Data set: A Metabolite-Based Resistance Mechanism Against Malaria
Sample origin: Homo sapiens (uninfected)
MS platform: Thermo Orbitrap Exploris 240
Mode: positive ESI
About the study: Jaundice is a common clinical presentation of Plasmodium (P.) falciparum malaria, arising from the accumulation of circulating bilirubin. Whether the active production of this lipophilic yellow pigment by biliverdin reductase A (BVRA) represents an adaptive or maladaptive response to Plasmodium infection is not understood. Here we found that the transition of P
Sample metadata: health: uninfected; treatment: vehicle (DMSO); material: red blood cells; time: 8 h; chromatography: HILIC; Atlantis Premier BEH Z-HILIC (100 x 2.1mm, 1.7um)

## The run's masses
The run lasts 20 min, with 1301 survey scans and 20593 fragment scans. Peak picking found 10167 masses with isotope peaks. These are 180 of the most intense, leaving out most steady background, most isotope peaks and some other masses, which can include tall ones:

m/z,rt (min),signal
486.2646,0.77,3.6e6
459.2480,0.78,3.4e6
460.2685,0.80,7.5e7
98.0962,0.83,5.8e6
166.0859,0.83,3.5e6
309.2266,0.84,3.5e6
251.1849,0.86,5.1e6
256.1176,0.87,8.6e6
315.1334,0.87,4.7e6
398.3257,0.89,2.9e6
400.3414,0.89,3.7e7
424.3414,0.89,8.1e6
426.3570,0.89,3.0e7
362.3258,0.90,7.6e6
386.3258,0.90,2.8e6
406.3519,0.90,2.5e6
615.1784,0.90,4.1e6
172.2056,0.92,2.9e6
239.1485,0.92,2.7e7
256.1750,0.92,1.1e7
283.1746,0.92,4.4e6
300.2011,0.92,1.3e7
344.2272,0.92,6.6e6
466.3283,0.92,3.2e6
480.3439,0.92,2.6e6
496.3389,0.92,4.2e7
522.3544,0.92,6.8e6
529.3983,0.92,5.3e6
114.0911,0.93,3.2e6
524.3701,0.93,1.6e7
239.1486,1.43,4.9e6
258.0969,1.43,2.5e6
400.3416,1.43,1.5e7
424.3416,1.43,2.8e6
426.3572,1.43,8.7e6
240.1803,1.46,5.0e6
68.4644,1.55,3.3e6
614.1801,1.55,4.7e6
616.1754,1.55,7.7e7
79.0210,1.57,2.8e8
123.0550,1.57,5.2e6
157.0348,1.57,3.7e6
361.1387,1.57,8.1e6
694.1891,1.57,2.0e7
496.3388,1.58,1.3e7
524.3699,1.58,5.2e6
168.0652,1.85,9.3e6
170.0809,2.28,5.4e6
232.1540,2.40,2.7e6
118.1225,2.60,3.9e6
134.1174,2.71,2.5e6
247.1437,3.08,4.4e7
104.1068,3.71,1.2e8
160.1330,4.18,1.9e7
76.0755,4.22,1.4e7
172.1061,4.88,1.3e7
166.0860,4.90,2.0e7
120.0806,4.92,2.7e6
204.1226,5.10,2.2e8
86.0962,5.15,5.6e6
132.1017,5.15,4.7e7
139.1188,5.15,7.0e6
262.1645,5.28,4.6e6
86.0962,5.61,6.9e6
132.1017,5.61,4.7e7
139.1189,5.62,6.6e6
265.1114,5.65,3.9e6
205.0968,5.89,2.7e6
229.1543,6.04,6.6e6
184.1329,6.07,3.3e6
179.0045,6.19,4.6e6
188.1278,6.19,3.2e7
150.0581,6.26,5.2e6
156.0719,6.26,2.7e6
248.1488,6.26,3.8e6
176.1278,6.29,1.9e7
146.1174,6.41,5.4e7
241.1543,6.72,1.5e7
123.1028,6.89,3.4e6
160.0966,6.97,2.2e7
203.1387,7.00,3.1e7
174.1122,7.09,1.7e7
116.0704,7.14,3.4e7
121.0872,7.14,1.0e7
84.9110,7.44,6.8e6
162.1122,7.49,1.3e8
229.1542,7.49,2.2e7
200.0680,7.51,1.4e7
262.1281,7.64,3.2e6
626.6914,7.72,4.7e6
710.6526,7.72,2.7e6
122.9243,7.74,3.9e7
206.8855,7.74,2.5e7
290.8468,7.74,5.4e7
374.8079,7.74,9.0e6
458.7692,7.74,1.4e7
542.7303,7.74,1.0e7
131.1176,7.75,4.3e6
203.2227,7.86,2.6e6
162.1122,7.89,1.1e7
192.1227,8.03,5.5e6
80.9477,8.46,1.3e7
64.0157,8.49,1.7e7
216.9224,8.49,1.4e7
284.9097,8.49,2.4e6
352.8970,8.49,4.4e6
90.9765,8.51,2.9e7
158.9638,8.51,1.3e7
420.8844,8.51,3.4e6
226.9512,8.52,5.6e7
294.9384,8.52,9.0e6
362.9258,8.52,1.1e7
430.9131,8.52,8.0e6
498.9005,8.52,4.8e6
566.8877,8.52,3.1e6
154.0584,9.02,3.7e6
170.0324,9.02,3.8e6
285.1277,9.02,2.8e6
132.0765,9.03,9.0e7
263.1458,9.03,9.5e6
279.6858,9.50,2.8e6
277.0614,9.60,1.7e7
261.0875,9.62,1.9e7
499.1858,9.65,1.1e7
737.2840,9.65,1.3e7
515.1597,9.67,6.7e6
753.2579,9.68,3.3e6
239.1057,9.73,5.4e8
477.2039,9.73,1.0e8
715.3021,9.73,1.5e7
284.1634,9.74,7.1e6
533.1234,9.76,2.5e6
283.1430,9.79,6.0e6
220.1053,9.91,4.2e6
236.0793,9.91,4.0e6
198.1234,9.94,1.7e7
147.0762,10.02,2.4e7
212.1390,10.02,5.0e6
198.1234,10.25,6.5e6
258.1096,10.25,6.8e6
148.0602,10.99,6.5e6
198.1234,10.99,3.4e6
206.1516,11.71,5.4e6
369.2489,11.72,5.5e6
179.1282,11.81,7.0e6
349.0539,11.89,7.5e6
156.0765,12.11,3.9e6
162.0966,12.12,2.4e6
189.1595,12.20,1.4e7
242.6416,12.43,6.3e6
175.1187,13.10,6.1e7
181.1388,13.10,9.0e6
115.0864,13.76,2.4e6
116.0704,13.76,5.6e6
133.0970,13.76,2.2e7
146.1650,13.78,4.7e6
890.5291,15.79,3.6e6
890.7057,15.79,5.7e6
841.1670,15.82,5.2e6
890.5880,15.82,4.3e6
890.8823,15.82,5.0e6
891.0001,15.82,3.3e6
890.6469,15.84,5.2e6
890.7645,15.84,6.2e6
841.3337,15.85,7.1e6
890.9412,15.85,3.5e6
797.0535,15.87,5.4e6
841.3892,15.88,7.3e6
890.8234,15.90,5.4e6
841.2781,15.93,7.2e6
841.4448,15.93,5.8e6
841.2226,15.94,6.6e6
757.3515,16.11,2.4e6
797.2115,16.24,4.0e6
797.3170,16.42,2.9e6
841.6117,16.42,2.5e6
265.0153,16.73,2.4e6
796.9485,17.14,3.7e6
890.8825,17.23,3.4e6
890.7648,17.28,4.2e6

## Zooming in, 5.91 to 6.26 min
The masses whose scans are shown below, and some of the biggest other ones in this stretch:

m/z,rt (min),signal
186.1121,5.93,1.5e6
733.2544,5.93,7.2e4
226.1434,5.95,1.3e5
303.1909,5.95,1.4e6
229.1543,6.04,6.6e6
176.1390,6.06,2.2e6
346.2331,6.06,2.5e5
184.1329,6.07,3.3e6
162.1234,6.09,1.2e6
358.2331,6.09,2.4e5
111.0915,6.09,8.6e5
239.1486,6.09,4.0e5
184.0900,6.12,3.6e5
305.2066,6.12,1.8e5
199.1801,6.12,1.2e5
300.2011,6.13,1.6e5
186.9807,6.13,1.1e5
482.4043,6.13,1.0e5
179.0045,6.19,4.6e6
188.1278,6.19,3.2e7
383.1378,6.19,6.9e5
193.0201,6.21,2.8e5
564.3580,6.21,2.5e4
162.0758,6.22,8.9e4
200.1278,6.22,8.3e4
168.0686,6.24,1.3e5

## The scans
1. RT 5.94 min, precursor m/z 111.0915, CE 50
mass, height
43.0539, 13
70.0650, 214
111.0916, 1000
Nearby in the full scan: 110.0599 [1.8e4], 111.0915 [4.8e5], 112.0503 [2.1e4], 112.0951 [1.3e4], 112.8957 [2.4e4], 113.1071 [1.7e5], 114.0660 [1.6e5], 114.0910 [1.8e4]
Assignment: Composition C6H11N2+; not identified further. A better scan would help confirm this.
Annotated peaks: 111.0916 = C6H11N2+ (precursor) | 70.0650 = C4H8N+ (C2H3N lost) | 43.0539 = C3H7+ (C3H4N2 lost)

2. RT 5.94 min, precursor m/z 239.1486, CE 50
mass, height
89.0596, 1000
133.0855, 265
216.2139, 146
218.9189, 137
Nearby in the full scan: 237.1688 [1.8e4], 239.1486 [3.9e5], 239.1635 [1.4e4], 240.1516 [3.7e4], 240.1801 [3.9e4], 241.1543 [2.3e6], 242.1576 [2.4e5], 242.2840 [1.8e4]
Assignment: [M+H]+ of C10H22O6; best candidate, uncertain: pentaethylene glycol, OCCOCCOCCOCCOCCO.
Ranked candidates for C10H22O6 [M+H]+: pentaethylene glycol, OCCOCCOCCOCCOCCO: 52% | none of these: 48%
Annotated peaks: 133.0855 = C6H13O3+ (C4H10O3 lost) | 89.0596 = C4H9O2+ (C6H14O4 lost)

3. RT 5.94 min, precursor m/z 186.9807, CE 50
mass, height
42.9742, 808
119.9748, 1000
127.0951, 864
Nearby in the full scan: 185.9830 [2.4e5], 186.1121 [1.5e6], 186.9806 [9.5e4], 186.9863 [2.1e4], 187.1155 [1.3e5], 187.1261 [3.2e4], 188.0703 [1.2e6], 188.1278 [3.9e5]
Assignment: Reads as inorganic or metal-containing ion. A better scan would help confirm this. The spectrum may be mixed.

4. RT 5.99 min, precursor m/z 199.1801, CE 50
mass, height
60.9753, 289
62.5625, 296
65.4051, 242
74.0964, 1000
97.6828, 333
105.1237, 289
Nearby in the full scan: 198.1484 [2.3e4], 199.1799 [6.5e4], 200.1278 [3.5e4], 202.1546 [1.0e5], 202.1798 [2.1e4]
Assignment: Ion C11H23N2O+, likely [M+H]+ of C11H22N2O; structure open. Much of the strong signal is not assigned to this ion.

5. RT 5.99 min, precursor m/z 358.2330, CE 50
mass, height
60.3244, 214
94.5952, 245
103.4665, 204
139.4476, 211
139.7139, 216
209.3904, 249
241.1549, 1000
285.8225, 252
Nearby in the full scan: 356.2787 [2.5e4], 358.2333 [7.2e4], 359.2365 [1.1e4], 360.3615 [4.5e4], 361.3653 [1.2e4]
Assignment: Composition C17H32N3O5+; not identified further. A better scan would help confirm this. Much of the strong signal is not assigned to this ion.

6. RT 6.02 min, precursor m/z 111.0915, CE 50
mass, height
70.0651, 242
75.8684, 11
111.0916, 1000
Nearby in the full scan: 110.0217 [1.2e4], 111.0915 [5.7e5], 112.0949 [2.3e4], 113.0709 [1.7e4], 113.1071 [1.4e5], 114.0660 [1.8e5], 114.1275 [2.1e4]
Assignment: Composition C6H11N2+; not identified further. A better scan would help confirm this.
Annotated peaks: 111.0916 = C6H11N2+ (precursor) | 70.0651 = C4H8N+ (C2H3N lost)

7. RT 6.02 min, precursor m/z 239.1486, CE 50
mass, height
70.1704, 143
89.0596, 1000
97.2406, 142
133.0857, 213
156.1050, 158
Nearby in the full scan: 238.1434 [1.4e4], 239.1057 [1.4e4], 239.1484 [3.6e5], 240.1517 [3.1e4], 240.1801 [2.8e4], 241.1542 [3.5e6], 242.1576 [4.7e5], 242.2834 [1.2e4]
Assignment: Ion C10H23O6+, likely [M+H]+ of C10H22O6; structure open.
Ranked candidates for C10H22O6 [M+H]+: pentaethylene glycol, OCCOCCOCCOCCOCCO: 46% | none of these: 54%
Annotated peaks: 133.0857 = C6H13O3+ (C4H10O3 lost) | 89.0596 = C4H9O2+ (C6H14O4 lost)

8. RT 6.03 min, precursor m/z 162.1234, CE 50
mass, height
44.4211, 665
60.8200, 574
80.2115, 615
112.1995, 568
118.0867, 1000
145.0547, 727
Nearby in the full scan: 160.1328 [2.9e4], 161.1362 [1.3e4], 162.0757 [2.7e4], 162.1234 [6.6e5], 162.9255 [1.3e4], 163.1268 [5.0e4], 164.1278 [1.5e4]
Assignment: Composition C6H16N3O2+; not identified further. A better scan would help confirm this. Much of the strong signal is not assigned to this ion.

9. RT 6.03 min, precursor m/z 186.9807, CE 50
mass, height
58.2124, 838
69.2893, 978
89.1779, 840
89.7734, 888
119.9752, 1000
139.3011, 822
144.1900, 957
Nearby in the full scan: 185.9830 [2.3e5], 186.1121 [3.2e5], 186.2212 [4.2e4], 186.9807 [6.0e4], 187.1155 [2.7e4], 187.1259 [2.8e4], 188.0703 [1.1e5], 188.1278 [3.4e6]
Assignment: Reads as inorganic or metal-containing ion. A better scan would help confirm this.

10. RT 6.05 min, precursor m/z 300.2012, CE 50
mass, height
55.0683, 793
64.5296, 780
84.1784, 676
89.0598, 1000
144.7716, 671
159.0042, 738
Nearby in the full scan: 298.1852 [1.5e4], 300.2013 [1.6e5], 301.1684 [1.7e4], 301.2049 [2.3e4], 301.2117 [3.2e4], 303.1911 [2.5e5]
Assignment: Best ion formula, uncertain: C12H30NO7+. A better scan would help confirm this. Much of the strong signal is not assigned to this ion.

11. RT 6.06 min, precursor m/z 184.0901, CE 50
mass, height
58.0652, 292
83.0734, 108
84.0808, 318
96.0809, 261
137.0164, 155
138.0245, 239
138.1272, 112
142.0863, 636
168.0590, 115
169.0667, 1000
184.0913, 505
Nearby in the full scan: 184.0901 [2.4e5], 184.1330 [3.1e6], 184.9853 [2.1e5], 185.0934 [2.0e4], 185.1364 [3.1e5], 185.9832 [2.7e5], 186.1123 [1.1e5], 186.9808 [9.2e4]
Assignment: Composition C8H14N3S+; not identified further.
Annotated peaks: 184.0913 = C8H14N3S+ (precursor) | 169.0667 = C7H11N3S+• | 168.0590 = C7H10N3S+ (CH4 lost) | 138.0245 = C6H6N2S+• | 96.0809 = C6H10N+ (C2H4N2S lost) | 84.0808 = C5H10N+ (C3H4N2S lost) | 58.0652 = C3H8N+ (C5H6N2S lost)

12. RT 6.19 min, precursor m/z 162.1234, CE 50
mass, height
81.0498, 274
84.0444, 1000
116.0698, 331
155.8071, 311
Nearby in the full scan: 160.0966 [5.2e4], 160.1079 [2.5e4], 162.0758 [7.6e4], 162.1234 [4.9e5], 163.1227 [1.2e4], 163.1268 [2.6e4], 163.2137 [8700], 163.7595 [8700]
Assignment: Composition C6H16N3O2+; not identified further.
Annotated peaks: 116.0698 = C5H10NO2+ (CH6N2 lost) | 84.0444 = C4H6NO+

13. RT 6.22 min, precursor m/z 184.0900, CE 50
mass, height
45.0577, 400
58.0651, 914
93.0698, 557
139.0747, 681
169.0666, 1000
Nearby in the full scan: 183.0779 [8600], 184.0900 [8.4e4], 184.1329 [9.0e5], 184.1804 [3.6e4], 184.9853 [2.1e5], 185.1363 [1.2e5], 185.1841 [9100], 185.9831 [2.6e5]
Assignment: Best ion formula, uncertain: C8H14N3S+. The spectrum may be mixed.
Annotated peaks: 169.0666 = C7H11N3S+• | 93.0698 = C7H9+ (CH5N3S lost) | 58.0651 = C3H8N+ (C5H6N2S lost)

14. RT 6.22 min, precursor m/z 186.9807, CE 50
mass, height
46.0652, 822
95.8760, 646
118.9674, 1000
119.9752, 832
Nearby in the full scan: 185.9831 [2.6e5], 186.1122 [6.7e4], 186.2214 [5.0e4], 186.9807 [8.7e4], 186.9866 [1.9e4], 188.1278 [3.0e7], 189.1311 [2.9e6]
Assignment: Reads as inorganic or metal-containing ion.

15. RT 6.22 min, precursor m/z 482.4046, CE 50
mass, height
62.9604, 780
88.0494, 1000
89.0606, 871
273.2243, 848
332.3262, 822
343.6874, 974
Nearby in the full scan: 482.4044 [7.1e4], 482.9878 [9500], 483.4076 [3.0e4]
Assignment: Best ion formula, uncertain: C25H56NO7+. A better scan would help confirm this. Much of the strong signal is not assigned to this ion.

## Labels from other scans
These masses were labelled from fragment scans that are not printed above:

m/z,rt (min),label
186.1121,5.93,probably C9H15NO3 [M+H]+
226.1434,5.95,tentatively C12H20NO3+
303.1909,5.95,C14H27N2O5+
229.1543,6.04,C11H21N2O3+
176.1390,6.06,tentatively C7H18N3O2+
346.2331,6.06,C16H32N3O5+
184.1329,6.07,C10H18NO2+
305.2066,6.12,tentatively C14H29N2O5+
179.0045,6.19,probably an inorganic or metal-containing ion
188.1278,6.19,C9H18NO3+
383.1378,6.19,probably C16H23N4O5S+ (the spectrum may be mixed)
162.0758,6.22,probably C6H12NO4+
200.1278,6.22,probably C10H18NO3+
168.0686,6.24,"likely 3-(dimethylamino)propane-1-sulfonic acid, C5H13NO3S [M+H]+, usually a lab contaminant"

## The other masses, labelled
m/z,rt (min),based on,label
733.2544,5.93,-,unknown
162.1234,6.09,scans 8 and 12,probably C6H16N3O2+ (the spectrum may be mixed)
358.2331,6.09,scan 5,probably C17H32N3O5+ (the spectrum may be mixed)
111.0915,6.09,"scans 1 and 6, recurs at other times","probably C6H11N2+ (perhaps background, or a peak's tail)"
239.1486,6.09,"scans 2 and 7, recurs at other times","tentatively pentaethylene glycol, C10H22O6 [M+H]+, usually a lab contaminant (perhaps background, or a peak's tail)"
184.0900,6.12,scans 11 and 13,C8H14N3S+
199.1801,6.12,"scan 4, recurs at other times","probably C11H22N2O [M+H]+ (the spectrum may be mixed) (perhaps background, or a peak's tail)"
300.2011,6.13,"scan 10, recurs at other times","tentatively C12H30NO7+ (the spectrum may be mixed) (perhaps background, or a peak's tail)"
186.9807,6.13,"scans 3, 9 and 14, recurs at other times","probably an inorganic or metal-containing ion (perhaps background, or a peak's tail)"
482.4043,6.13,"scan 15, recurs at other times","tentatively C25H56NO7+ (the spectrum may be mixed) (perhaps background, or a peak's tail)"
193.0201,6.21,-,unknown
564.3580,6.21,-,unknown